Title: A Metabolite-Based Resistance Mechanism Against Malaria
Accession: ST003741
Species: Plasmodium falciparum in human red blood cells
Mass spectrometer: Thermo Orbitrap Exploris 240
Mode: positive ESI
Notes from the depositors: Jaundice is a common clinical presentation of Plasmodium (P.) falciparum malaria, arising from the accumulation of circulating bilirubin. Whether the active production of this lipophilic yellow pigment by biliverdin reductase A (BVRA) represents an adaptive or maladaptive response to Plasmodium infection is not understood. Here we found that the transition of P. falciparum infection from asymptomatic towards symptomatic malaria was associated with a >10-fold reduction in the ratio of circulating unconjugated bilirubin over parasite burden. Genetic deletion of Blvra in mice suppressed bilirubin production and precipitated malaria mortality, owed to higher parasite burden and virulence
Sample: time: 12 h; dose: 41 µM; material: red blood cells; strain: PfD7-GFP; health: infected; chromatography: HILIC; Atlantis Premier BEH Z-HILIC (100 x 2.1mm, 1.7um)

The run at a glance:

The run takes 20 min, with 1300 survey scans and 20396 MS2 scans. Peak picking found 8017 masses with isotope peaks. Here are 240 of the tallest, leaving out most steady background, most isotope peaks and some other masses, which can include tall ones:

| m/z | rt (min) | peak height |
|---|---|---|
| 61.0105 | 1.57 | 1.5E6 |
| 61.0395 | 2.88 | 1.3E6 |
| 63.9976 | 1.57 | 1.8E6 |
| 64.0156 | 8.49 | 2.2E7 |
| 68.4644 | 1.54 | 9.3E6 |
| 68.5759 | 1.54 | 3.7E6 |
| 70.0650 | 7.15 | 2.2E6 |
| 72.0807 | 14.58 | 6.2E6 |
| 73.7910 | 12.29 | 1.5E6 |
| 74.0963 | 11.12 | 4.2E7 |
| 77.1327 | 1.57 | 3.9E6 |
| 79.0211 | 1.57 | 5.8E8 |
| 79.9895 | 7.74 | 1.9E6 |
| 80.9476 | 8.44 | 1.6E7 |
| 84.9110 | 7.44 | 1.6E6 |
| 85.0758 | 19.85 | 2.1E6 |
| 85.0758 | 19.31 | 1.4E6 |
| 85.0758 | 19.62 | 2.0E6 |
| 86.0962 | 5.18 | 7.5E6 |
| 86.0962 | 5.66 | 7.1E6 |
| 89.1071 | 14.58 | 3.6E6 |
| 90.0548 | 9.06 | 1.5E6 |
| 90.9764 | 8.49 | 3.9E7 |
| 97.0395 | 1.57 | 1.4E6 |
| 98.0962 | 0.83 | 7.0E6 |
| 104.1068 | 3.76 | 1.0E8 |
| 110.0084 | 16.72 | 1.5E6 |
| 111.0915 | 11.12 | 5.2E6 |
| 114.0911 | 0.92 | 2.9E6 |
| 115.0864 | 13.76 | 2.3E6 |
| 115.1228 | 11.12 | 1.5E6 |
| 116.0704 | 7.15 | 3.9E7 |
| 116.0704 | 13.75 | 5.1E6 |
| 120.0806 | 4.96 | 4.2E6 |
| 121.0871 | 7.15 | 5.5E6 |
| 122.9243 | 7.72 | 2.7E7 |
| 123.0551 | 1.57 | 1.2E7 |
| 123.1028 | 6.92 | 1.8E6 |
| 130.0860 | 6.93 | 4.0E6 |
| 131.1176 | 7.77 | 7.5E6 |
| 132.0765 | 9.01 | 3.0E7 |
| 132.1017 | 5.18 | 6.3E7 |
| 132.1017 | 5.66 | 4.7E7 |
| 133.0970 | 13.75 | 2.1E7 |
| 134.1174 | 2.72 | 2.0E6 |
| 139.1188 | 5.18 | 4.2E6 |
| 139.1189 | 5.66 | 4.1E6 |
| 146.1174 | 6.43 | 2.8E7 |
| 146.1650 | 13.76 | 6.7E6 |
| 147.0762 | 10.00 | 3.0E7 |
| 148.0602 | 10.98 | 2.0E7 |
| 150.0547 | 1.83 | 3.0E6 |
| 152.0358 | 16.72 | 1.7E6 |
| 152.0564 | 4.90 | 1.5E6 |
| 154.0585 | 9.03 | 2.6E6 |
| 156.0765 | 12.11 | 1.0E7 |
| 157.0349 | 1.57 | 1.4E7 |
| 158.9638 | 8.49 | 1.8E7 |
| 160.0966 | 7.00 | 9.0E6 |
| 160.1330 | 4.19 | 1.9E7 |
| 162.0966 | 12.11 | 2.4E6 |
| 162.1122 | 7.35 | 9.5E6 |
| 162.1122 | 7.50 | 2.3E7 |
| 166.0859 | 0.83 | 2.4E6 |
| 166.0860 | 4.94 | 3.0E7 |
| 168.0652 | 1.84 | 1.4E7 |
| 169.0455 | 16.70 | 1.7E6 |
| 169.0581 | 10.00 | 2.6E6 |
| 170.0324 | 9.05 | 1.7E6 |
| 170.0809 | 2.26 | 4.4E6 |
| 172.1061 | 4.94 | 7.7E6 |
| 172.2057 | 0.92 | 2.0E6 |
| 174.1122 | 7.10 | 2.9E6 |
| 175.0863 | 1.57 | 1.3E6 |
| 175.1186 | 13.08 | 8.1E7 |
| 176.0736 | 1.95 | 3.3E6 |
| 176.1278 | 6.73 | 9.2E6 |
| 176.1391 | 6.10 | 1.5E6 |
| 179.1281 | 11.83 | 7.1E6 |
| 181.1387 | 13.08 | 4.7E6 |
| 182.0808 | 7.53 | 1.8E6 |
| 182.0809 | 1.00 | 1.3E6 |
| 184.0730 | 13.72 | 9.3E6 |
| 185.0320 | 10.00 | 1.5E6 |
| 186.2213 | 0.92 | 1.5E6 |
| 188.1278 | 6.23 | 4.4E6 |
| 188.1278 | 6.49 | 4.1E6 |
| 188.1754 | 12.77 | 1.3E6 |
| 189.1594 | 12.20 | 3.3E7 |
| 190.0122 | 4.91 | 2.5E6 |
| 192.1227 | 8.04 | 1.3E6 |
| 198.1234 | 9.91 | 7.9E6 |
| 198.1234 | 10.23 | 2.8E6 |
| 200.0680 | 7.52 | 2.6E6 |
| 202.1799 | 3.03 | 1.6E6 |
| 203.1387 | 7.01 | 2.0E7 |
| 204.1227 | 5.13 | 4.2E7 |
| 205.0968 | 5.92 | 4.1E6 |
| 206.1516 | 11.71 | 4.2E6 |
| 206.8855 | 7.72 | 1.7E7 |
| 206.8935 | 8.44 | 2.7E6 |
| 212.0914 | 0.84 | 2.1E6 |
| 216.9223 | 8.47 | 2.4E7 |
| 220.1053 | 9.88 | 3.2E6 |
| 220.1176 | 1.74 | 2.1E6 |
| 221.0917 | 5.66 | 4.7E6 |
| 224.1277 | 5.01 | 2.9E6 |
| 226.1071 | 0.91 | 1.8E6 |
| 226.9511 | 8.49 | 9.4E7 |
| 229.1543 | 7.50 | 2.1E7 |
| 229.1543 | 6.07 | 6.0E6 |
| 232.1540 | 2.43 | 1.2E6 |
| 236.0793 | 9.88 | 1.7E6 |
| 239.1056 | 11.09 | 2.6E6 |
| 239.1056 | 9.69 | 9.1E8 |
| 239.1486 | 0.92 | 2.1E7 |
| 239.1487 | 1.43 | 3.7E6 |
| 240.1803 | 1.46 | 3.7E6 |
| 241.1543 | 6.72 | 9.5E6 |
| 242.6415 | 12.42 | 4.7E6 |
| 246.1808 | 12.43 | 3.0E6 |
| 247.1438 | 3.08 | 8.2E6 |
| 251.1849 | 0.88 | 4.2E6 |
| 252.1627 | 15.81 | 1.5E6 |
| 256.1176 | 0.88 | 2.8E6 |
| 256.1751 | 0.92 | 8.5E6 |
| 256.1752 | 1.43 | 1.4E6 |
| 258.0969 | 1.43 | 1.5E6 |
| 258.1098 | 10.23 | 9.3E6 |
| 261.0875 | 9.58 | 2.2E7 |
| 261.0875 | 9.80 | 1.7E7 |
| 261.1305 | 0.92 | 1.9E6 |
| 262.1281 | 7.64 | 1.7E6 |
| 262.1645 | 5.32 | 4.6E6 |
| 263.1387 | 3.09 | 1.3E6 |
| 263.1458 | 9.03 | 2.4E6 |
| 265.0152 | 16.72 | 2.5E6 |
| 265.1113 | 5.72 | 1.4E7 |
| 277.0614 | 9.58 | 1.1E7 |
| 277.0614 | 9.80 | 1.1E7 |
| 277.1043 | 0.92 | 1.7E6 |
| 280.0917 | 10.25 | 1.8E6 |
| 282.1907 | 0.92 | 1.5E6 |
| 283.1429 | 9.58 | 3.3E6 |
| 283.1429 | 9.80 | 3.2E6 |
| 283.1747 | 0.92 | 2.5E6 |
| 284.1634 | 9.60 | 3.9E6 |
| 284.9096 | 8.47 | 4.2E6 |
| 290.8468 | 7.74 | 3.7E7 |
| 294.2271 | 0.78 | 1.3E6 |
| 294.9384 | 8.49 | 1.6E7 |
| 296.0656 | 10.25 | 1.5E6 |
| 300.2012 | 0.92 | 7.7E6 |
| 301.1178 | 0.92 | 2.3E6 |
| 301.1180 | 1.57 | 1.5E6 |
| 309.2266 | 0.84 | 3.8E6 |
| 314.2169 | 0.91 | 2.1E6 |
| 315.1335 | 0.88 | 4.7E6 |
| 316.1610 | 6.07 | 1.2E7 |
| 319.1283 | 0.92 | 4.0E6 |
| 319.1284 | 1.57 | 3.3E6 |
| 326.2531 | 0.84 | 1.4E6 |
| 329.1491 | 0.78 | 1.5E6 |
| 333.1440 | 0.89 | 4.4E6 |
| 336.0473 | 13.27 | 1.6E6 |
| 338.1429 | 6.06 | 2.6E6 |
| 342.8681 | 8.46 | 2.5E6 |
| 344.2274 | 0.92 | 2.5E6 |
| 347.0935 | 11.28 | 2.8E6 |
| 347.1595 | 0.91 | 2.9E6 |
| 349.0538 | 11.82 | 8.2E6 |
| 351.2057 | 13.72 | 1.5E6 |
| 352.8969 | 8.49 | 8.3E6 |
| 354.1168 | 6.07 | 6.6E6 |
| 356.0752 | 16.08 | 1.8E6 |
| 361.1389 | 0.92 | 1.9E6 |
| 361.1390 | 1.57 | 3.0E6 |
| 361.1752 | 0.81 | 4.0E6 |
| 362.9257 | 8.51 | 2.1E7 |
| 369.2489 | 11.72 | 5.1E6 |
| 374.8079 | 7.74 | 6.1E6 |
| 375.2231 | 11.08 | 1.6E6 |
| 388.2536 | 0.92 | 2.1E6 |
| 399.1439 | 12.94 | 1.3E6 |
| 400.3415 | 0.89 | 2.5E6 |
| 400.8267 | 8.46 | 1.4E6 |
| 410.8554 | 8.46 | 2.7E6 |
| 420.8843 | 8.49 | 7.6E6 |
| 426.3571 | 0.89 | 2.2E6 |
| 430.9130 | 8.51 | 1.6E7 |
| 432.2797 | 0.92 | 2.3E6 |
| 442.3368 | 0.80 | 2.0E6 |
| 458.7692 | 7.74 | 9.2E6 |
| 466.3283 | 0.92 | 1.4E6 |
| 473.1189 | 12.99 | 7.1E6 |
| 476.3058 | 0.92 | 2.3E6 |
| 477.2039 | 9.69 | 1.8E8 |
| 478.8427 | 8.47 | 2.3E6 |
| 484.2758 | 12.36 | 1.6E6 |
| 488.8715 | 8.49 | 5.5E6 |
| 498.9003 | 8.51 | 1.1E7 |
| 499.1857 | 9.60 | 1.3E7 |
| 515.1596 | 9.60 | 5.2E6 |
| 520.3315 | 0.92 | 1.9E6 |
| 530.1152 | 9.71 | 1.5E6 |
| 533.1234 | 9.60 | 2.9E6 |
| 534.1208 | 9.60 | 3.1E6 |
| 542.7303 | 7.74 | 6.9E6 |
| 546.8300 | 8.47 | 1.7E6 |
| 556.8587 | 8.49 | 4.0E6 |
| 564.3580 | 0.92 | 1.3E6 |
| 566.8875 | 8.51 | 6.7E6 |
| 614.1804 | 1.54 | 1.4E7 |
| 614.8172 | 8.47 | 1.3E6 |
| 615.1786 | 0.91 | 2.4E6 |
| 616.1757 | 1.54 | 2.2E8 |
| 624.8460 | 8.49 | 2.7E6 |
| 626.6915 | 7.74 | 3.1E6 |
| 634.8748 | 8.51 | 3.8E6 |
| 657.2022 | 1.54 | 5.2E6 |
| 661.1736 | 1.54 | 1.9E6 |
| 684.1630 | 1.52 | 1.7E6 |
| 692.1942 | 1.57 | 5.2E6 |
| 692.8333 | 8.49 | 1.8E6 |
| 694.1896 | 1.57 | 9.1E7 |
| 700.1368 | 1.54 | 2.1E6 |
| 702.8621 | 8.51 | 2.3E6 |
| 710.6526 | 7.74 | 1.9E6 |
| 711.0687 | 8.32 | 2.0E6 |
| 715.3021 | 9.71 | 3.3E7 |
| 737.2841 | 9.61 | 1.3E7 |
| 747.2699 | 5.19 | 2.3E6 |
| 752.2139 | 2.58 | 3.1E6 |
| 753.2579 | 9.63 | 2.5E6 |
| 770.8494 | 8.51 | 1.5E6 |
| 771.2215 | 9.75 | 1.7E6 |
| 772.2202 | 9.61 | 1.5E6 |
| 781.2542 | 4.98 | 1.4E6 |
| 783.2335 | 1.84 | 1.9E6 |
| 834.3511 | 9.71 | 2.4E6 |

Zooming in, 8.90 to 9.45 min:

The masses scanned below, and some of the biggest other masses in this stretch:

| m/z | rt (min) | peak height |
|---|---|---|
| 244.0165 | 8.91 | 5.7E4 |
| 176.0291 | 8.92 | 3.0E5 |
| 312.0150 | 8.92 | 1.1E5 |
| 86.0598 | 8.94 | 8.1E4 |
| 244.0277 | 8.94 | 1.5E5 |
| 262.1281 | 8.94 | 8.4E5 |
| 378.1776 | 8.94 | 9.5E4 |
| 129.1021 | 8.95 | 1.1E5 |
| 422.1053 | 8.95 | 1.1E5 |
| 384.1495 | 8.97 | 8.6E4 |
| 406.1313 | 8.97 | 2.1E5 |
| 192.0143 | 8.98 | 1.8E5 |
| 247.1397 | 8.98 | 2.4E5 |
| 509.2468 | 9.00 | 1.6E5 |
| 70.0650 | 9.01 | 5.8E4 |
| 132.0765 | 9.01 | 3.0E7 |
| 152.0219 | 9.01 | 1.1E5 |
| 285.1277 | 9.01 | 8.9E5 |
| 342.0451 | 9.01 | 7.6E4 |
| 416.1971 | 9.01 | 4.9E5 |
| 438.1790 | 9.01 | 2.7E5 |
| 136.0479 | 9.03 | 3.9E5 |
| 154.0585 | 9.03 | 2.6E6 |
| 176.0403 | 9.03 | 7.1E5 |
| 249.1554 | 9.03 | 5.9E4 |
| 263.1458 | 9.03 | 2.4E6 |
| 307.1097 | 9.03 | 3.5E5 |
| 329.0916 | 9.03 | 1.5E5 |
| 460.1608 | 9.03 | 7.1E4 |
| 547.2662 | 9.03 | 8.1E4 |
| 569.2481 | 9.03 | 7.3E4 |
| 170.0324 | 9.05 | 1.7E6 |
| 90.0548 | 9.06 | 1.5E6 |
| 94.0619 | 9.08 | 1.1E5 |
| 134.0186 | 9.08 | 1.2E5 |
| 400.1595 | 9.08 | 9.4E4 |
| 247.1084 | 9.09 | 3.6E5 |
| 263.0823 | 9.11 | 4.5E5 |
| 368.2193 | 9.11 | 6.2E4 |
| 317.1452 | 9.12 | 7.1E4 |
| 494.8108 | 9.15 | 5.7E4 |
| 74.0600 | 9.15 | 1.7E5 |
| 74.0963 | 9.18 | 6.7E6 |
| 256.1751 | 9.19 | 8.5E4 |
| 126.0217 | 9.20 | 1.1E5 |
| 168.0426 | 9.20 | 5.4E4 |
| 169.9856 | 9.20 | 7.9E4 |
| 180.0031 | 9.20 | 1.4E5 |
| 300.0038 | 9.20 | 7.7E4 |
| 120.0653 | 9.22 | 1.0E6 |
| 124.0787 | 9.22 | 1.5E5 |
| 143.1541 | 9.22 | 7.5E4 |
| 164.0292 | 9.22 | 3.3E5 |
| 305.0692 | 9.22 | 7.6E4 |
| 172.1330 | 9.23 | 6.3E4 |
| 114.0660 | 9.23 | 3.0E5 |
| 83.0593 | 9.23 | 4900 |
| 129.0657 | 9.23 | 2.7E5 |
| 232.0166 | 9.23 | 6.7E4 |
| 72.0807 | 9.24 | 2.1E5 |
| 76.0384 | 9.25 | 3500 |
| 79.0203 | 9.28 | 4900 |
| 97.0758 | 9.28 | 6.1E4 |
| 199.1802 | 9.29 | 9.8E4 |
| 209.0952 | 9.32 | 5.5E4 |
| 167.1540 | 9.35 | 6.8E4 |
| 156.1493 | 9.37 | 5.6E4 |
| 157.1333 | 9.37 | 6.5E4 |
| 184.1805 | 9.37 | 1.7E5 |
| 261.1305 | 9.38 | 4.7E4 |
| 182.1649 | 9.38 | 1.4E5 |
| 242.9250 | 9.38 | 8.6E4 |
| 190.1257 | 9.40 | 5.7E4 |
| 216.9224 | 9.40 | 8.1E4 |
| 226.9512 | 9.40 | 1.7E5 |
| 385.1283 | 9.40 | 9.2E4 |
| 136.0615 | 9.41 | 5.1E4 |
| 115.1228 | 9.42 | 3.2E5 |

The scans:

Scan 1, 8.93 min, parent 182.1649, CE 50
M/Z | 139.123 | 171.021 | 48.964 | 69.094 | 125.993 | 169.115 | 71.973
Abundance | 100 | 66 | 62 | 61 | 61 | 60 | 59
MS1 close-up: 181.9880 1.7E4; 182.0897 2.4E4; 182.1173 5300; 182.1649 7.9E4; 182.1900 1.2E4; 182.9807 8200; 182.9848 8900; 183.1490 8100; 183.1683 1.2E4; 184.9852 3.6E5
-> Composition C10H20N3+; not identified further. A better scan would help confirm this. Some main peaks are unassigned, so the spectrum may be mixed.

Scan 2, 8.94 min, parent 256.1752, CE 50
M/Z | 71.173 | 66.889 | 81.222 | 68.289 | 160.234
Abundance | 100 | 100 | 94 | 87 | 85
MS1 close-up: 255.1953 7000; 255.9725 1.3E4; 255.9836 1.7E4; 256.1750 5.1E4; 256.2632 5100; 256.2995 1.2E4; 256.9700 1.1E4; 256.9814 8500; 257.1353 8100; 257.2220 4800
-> Composition C10H26NO6+; not identified further. Another ion of the same compound would help confirm this. Some main peaks are unassigned, so the spectrum may be mixed.

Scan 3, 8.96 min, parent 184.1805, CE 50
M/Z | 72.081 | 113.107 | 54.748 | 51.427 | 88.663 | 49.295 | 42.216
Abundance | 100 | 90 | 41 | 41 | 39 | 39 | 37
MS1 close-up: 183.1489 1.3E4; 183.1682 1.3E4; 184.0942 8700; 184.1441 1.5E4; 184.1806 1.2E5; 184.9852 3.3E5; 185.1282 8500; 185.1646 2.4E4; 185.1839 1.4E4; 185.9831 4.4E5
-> Composition C10H22N3+; not identified further. Some main peaks are unassigned, so the spectrum may be mixed.

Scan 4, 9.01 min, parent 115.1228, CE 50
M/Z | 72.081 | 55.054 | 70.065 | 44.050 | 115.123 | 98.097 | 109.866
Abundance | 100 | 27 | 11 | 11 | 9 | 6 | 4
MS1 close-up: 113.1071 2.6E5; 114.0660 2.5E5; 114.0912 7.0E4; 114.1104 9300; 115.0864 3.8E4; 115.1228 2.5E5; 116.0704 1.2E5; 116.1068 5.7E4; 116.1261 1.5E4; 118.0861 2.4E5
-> C6H15N2+; most likely C6H14N2 as [M+H]+. No structure assigned. (p = 0.74).
Candidates for C6H14N2 [M+H]+, with the chance of each:
2,4,5-trimethylimidazolidine, CC1NC(C)C(C)N1 (5%)
2-methyl-1,3-diazepane, CC1NCCCCN1 (4%)
N'-ethenylbutane-1,4-diamine, C=CNCCCCN (4%)
2-(aziridin-1-yl)-2-methylpropan-1-amine, CC(C)(CN)N1CC1 (3%)
none of these (84%)
Annotated peaks:
44.050 C2H6N+ (loss of C4H9N)
55.054 C4H7+ (loss of C2H8N2)
70.065 C4H8N+ (loss of C2H7N)
72.081 C4H10N+ (loss of C2H5N)
98.097 C6H12N+ (loss of NH3)
115.123 precursor

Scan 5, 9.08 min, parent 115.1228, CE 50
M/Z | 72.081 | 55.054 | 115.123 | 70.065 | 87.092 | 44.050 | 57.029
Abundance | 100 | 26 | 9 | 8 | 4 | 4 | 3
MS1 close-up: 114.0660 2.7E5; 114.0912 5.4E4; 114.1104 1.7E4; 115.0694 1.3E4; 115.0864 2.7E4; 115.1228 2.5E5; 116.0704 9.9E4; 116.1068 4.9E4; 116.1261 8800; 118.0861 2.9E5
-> C6H15N2+; most likely C6H14N2 as [M+H]+. No structure assigned. (p = 0.74).
Candidates for C6H14N2 [M+H]+, with the chance of each:
2,4,5-trimethylimidazolidine, CC1NC(C)C(C)N1 (5%)
2-methyl-1,3-diazepane, CC1NCCCCN1 (4%)
N'-ethenylbutane-1,4-diamine, C=CNCCCCN (4%)
2-(aziridin-1-yl)-2-methylpropan-1-amine, CC(C)(CN)N1CC1 (3%)
none of these (84%)
Annotated peaks:
55.054 C4H7+ (loss of C2H8N2)
70.065 C4H8N+ (loss of C2H7N)
72.081 C4H10N+ (loss of C2H5N)
115.123 precursor

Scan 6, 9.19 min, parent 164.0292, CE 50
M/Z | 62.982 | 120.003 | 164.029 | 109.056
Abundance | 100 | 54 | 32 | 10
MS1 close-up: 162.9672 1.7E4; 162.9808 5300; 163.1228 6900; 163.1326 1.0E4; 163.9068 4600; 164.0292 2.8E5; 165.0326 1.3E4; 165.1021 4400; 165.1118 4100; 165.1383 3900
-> Reads as inorganic or metal-containing ion. A better scan would help confirm this. (p = 0.78)

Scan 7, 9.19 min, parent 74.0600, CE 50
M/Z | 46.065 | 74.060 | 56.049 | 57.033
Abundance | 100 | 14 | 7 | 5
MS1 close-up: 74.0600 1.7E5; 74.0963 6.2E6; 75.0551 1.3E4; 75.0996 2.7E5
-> C3H8NO+; most likely C3H7NO as [M+H]+. No structure assigned. (p = 0.99) The spectrum may be mixed.
Candidates for C3H7NO [M+H]+, with the chance of each:
Dimethylformamide, CN(C)C=O (24%)
N-Methylacetamide, CNC(C)=O (3%)
none of these (73%)
Annotated peaks:
46.065 C2H8N+ (loss of CO)
56.049 C3H6N+ (loss of H2O)
57.033 C3H5O+ (loss of NH3)
74.060 precursor

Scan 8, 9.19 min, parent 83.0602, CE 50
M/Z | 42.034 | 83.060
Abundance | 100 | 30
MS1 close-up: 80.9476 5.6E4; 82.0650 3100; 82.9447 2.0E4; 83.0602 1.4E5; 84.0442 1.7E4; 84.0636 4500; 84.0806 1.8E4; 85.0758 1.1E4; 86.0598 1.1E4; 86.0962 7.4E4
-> Composition C4H7N2+; not identified further. A better scan would help confirm this. (p = 0.97).
Annotated peaks:
42.034 C2H4N+ (loss of C2H3N)
83.060 precursor

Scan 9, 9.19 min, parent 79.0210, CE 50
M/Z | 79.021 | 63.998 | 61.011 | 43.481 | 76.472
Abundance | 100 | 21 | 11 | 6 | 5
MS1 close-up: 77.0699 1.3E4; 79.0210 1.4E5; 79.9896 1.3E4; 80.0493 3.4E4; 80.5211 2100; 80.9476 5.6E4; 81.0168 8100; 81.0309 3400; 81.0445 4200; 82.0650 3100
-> Best structure, with high confidence: Dimethyl sulfoxide, C[S+](C)[O-] (C2H6OS, [M+H]+). (p = 0.90).
Candidates for C2H6OS [M+H]+, with the chance of each:
Dimethyl sulfoxide, C[S+](C)[O-] (90%)
none of these (10%)
Annotated peaks:
61.011 C2H5S+ (loss of H2O)
79.021 precursor

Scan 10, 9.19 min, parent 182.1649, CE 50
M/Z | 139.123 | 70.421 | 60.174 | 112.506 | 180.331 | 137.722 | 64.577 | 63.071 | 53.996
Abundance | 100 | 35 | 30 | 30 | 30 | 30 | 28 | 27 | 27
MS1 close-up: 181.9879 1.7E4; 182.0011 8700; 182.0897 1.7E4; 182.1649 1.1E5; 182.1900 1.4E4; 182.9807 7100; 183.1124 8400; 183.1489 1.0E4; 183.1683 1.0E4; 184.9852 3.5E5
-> C10H20N3+; most likely C10H19N3 as [M+H]+. No structure assigned. Some main peaks are unassigned, so the spectrum may be mixed.

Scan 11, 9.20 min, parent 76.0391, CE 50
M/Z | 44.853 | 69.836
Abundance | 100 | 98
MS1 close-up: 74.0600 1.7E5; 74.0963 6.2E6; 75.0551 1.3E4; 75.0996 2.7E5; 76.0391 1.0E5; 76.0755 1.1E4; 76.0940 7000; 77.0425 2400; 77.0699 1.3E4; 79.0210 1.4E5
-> Tentative composition C2H6NO2+. A better scan would help confirm this. Some main peaks are unassigned, so the spectrum may be mixed.

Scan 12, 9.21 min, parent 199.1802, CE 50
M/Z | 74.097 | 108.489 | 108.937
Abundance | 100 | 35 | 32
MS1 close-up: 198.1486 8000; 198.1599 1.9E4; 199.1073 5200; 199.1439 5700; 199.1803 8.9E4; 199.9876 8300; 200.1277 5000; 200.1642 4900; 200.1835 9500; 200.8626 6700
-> Composition C11H23N2O+; not identified further. A better scan would help confirm this. (p = 0.94).
Candidates for C11H22N2O [M+H]+, with the chance of each:
3-cyclohexyl-1,1-diethylurea, CCN(CC)C(=O)NC1CCCCC1 (22%)
none of these (78%)
Annotated peaks:
74.097 C4H12N+ (loss of C7H11NO)

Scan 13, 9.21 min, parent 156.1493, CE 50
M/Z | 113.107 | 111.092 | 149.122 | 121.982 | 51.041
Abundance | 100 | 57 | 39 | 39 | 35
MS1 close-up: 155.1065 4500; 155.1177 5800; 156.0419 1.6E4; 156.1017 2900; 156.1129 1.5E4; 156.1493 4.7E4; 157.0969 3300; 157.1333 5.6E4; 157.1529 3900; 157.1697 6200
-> C8H18N3+; most likely C8H17N3 as [M+H]+. No structure assigned. (p = 0.77).
Candidates for C8H17N3 [M+H]+, with the chance of each:
1-Ethyl-3-(3-dimethylaminopropyl)carbodiimide, CCN=C=NCCCN(C)C (47%)
2-(2-propyl-4,5-dihydroimidazol-1-yl)ethanamine, CCCC1=NCCN1CCN (5%)
N,N,6-trimethyl-2,6-diazaspiro[3.3]heptan-2-amine, CN1CC2(C1)CN(N(C)C)C2 (4%)
none of these (44%)
Annotated peaks:
111.092 C6H11N2+ (loss of C2H7N)
113.107 C6H13N2+ (loss of C2H5N)

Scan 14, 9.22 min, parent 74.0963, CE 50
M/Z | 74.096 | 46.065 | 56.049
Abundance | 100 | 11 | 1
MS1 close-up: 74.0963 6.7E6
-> Composition C4H12N+; not identified further. (p = 1.00). Likely class: Organonitrogen compounds.
Annotated peaks:
46.065 C2H8N+ (loss of C2H4)
74.096 precursor

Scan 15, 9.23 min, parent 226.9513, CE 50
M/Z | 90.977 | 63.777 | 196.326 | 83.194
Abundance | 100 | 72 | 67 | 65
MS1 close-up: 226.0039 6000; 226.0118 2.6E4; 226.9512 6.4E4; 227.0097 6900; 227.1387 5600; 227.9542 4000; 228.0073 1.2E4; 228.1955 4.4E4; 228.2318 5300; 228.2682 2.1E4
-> Reads as salt cluster ion. A better scan would help confirm this. (p = 0.95)

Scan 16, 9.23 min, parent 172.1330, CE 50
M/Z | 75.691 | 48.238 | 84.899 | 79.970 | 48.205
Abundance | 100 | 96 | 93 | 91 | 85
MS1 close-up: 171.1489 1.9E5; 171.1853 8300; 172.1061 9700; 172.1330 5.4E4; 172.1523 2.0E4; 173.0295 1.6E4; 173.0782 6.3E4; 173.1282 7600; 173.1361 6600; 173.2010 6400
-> Composition C9H18NO2+; not identified further. A better scan would help confirm this. Some main peaks are unassigned, so the spectrum may be mixed.

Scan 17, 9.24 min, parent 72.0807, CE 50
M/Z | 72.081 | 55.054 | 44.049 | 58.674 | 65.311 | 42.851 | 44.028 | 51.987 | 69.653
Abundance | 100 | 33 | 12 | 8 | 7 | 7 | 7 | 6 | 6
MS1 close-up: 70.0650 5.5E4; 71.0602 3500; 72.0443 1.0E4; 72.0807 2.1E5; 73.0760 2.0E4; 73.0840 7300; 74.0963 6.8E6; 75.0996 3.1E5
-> C4H10N+; most likely C4H9N as [M+H]+. No structure assigned. (p = 0.89).
Candidates for C4H9N [M+H]+, with the chance of each:
Pyrrolidine, C1CCNC1 (18%)
none of these (82%)
Annotated peaks:
44.049 C2H6N+ (loss of C2H4)
55.054 C4H7+ (loss of NH3)
72.081 precursor

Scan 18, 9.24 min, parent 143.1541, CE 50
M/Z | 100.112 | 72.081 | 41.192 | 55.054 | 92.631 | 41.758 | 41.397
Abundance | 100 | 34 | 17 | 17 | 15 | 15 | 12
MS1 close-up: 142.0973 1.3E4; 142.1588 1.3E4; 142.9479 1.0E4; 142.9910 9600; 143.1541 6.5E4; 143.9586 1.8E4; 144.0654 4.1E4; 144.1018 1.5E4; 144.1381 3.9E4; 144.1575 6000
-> Composition C8H19N2+; not identified further. (p = 1.00).
Annotated peaks:
55.054 C4H7+ (loss of C4H12N2)
72.081 C4H10N+ (loss of C4H9N)
100.112 C6H14N+ (loss of C2H5N)

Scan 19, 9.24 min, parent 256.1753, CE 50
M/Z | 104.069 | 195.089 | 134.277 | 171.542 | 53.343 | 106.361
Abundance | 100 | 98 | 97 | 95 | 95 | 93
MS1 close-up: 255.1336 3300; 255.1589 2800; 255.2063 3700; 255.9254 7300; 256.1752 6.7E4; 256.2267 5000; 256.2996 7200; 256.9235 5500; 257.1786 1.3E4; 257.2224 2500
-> Composition C10H26NO6+; not identified further. Another ion of the same compound would help confirm this. Some main peaks are unassigned, so the spectrum may be mixed.

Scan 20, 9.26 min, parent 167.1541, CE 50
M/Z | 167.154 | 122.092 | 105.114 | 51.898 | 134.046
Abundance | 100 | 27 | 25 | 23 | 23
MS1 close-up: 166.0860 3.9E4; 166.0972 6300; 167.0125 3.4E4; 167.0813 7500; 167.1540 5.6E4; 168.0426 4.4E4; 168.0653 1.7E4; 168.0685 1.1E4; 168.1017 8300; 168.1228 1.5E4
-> Tentative composition C10H19N2+. A better scan would help confirm this.

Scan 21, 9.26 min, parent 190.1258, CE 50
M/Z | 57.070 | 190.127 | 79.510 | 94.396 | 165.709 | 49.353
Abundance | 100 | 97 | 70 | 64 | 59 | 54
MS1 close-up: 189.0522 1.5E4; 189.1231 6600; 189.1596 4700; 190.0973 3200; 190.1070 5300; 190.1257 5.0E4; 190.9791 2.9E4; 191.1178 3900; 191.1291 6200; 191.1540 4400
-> Composition C9H20NOS+; not identified further. A better scan would help confirm this. Some main peaks are unassigned, so the spectrum may be mixed.

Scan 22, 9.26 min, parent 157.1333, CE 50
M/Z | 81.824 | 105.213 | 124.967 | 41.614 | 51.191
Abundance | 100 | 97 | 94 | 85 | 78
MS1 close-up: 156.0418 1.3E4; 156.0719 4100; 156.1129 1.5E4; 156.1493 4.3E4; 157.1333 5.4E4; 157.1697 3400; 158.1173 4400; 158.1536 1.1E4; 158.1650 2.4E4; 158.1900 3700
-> Composition C8H17N2O+; not identified further. A better scan would help confirm this. Some main peaks are unassigned, so the spectrum may be mixed.

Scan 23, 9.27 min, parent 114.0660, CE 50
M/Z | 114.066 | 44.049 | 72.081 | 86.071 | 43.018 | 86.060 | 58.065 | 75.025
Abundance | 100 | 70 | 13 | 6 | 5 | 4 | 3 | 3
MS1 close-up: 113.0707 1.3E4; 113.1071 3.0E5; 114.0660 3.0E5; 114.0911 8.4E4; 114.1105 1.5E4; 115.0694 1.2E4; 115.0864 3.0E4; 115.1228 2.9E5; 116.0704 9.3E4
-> [M+H]+ of C4H7N3O, probably Creatinine, CN1CC(=O)NC1=N. (p = 0.87).
Candidates for C4H7N3O [M+H]+, with the chance of each:
Creatinine, CN1CC(=O)NC1=N (87%)
none of these (13%)
Annotated peaks:
43.018 C2H3O+ (loss of C2H5N3)
44.049 C2H6N+ (loss of C2H2N2O)
58.065 C3H8N+ (loss of CN2O)
86.071 C3H8N3+ (loss of CO)
114.066 precursor

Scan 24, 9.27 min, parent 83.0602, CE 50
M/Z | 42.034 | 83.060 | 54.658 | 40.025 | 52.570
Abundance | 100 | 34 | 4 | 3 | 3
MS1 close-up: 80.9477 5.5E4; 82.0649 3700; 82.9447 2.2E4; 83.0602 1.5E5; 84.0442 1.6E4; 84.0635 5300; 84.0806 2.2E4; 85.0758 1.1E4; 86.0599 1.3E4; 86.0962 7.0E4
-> Composition C4H7N2+; not identified further. A better scan would help confirm this. (p = 0.98).
Annotated peaks:
42.034 C2H4N+ (loss of C2H3N)
83.060 precursor

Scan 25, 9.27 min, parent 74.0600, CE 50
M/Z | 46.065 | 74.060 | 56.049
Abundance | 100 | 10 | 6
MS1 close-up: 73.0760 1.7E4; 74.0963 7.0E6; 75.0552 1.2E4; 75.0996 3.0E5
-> C3H8NO+; most likely C3H7NO as [M+H]+. No structure assigned. (p = 0.97) The spectrum may be mixed.
Candidates for C3H7NO [M+H]+, with the chance of each:
Dimethylformamide, CN(C)C=O (33%)
N-Methylacetamide, CNC(C)=O (13%)
Aminoacetone, CC(=O)CN (4%)
Propanamide, CCC(N)=O (3%)
none of these (47%)
Annotated peaks:
46.065 C2H8N+ (loss of CO)
56.049 C3H6N+ (loss of H2O)
74.060 precursor

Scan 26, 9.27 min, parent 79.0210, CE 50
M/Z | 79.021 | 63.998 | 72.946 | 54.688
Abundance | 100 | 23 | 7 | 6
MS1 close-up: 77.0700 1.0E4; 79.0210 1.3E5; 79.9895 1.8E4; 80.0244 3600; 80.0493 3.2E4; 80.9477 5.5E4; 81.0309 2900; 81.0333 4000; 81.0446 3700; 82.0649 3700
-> [M+H]+ of C2H6OS, probably Dimethyl sulfoxide, C[S+](C)[O-]. A better scan would help confirm this. (p = 0.84).
Candidates for C2H6OS [M+H]+, with the chance of each:
Dimethyl sulfoxide, C[S+](C)[O-] (84%)
none of these (16%)

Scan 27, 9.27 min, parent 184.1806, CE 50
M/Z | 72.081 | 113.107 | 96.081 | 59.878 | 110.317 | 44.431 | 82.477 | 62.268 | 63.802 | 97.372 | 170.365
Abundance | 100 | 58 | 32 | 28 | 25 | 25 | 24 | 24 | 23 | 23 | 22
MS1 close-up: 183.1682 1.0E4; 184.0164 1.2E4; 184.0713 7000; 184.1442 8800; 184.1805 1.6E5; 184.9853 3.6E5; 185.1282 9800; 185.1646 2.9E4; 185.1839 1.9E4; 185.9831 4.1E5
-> Composition C10H22N3+; not identified further. Some main peaks are unassigned, so the spectrum may be mixed.

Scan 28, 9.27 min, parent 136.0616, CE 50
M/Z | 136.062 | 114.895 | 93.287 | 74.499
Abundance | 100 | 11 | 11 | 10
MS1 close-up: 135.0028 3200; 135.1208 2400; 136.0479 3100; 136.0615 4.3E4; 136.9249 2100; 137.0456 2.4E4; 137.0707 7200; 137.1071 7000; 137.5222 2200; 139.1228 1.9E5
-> Composition C5H6N5+; not identified further. A better scan would help confirm this.

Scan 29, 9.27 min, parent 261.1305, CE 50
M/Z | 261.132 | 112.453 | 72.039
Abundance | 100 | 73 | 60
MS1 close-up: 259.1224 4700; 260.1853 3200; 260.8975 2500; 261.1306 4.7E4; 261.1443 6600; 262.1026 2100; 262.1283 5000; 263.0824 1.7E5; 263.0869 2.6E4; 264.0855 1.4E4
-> Tentative composition C10H22NaO6+. Another ion of the same compound would help confirm this. Some main peaks are unassigned, so the spectrum may be mixed.

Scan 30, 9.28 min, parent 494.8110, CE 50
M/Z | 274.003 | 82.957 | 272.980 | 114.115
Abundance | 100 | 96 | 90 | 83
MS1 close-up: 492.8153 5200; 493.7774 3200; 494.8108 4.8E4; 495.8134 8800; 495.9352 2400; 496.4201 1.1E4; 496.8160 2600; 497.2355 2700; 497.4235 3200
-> Reads as inorganic or metal-containing ion. A better scan would help confirm this. (p = 0.78)

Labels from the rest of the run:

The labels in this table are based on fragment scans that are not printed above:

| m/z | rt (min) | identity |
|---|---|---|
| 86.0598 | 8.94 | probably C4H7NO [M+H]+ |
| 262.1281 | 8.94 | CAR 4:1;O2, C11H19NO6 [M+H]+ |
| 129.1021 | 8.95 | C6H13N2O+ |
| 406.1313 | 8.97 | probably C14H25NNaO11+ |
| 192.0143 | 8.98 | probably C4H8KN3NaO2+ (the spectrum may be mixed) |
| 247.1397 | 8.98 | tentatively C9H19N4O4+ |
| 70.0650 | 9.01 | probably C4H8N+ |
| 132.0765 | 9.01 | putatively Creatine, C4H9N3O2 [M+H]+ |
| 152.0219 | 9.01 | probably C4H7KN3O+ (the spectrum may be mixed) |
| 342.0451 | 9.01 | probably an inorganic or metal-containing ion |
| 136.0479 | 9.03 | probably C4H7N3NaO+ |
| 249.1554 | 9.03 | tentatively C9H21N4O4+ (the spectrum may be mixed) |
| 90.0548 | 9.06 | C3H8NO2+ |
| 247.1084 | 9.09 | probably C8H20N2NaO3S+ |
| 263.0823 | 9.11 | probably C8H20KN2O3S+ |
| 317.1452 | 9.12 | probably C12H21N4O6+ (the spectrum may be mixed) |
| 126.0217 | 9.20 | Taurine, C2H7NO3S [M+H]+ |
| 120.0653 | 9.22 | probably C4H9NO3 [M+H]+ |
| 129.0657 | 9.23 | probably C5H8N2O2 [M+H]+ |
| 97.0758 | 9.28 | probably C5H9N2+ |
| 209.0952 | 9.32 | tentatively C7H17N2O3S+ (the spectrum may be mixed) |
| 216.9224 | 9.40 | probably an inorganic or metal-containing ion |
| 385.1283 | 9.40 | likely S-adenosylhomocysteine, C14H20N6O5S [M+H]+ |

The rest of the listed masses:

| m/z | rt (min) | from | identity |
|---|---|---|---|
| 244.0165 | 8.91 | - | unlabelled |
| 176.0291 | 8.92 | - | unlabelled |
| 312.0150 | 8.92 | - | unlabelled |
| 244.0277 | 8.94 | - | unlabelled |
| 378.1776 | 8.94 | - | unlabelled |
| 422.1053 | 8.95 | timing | probably [M+K]+ of the molecule that gives 406.1313 (C14H25NO11) |
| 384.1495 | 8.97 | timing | probably [M+H]+ of the molecule that gives 406.1313 (C14H25NO11) |
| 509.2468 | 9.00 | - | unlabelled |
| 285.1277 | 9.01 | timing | probably [2M+Na]+ of the molecule that gives 132.0765 (putatively Creatine) |
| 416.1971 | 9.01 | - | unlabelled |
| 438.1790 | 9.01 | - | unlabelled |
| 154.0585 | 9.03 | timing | probably [M+Na]+ of the molecule that gives 132.0765 (putatively Creatine) |
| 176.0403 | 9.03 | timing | probably [M+2Na-H]+ of the molecule that gives 132.0765 (putatively Creatine) |
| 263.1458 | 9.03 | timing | probably [2M+H]+ of the molecule that gives 132.0765 (putatively Creatine) |
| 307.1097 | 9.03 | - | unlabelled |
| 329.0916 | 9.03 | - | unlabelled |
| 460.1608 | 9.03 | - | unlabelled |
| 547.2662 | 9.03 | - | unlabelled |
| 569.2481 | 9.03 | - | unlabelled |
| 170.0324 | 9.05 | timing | probably [M+K]+ of the molecule that gives 132.0765 (putatively Creatine) |
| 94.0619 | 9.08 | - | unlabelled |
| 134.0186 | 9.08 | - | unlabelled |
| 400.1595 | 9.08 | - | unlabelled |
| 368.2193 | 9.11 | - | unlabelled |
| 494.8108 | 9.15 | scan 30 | probably an inorganic or metal-containing ion |
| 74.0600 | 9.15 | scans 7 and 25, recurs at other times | probably C3H7NO [M+H]+ (the spectrum may be mixed) (perhaps background, or a peak's tail) |
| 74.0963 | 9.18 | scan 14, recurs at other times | C4H12N+ (perhaps background, or a peak's tail) |
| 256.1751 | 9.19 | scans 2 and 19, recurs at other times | probably C10H26NO6+ (the spectrum may be mixed) (perhaps background, or a peak's tail) |
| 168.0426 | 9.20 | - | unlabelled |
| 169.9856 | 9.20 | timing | probably [M+2Na-H]+ of the molecule that gives 126.0217 (Taurine) |
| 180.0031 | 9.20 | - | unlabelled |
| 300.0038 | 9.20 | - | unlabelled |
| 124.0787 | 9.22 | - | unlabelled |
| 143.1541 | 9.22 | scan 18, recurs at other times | C8H19N2+ (perhaps background, or a peak's tail) |
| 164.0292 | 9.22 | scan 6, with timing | probably [M+2Na-H]+ of the molecule that gives 120.0653 (C4H9NO3) |
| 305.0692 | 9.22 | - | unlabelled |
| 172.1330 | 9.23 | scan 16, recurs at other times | probably C9H18NO2+ (the spectrum may be mixed) (perhaps background, or a peak's tail) |
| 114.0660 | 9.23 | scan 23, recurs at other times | likely Creatinine, C4H7N3O [M+H]+ (perhaps background, or a peak's tail) |
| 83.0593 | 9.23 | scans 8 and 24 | probably C4H7N2+ |
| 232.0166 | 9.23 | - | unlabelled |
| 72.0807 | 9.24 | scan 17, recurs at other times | probably C4H9N [M+H]+ (perhaps background, or a peak's tail) |
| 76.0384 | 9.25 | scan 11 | tentatively C2H6NO2+ (the spectrum may be mixed) |
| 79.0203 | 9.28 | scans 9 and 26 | Dimethyl sulfoxide, C2H6OS [M+H]+, usually a lab contaminant |
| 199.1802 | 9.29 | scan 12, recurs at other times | probably C11H23N2O+ (perhaps background, or a peak's tail) |
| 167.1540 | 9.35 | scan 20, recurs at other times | tentatively C10H19N2+ (perhaps background, or a peak's tail) |
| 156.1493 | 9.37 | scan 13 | probably C8H17N3 [M+H]+ |
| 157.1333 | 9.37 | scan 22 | probably C8H17N2O+ (the spectrum may be mixed) |
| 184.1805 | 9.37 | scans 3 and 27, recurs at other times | probably C10H22N3+ (the spectrum may be mixed) (perhaps background, or a peak's tail) |
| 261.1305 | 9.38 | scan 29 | tentatively C10H22NaO6+ (the spectrum may be mixed) |
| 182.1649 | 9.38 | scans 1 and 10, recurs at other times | probably C10H19N3 [M+H]+ (the spectrum may be mixed) (perhaps background, or a peak's tail) |
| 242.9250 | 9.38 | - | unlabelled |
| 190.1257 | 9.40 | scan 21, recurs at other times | probably C9H20NOS+ (the spectrum may be mixed) (perhaps background, or a peak's tail) |
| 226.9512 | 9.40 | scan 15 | probably a salt cluster ion |
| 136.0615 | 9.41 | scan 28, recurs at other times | probably C5H6N5+ (perhaps background, or a peak's tail) |
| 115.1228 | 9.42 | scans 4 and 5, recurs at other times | probably C6H14N2 [M+H]+ (perhaps background, or a peak's tail) |

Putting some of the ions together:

- At 8.97 min, 3 masses probably come from one molecule, C14H25NO11: 406.1313 [M+Na]+, 384.1495 [M+H]+ and 422.1053 [M+K]+.
- At 9.01 min, 6 masses probably come from one molecule, putatively Creatine (C4H9N3O2): 132.0765 [M+H]+, 154.0585 [M+Na]+, 170.0324 [M+K]+, 176.0403 [M+2Na-H]+, 263.1458 [2M+H]+ and 285.1277 [2M+Na]+.
- At 9.20 min, 2 masses probably come from one molecule, Taurine (C2H7NO3S): 126.0217 [M+H]+ and 169.9856 [M+2Na-H]+.
- At 9.22 min, 2 masses probably come from one molecule, C4H9NO3: 120.0653 [M+H]+ and 164.0292 [M+2Na-H]+.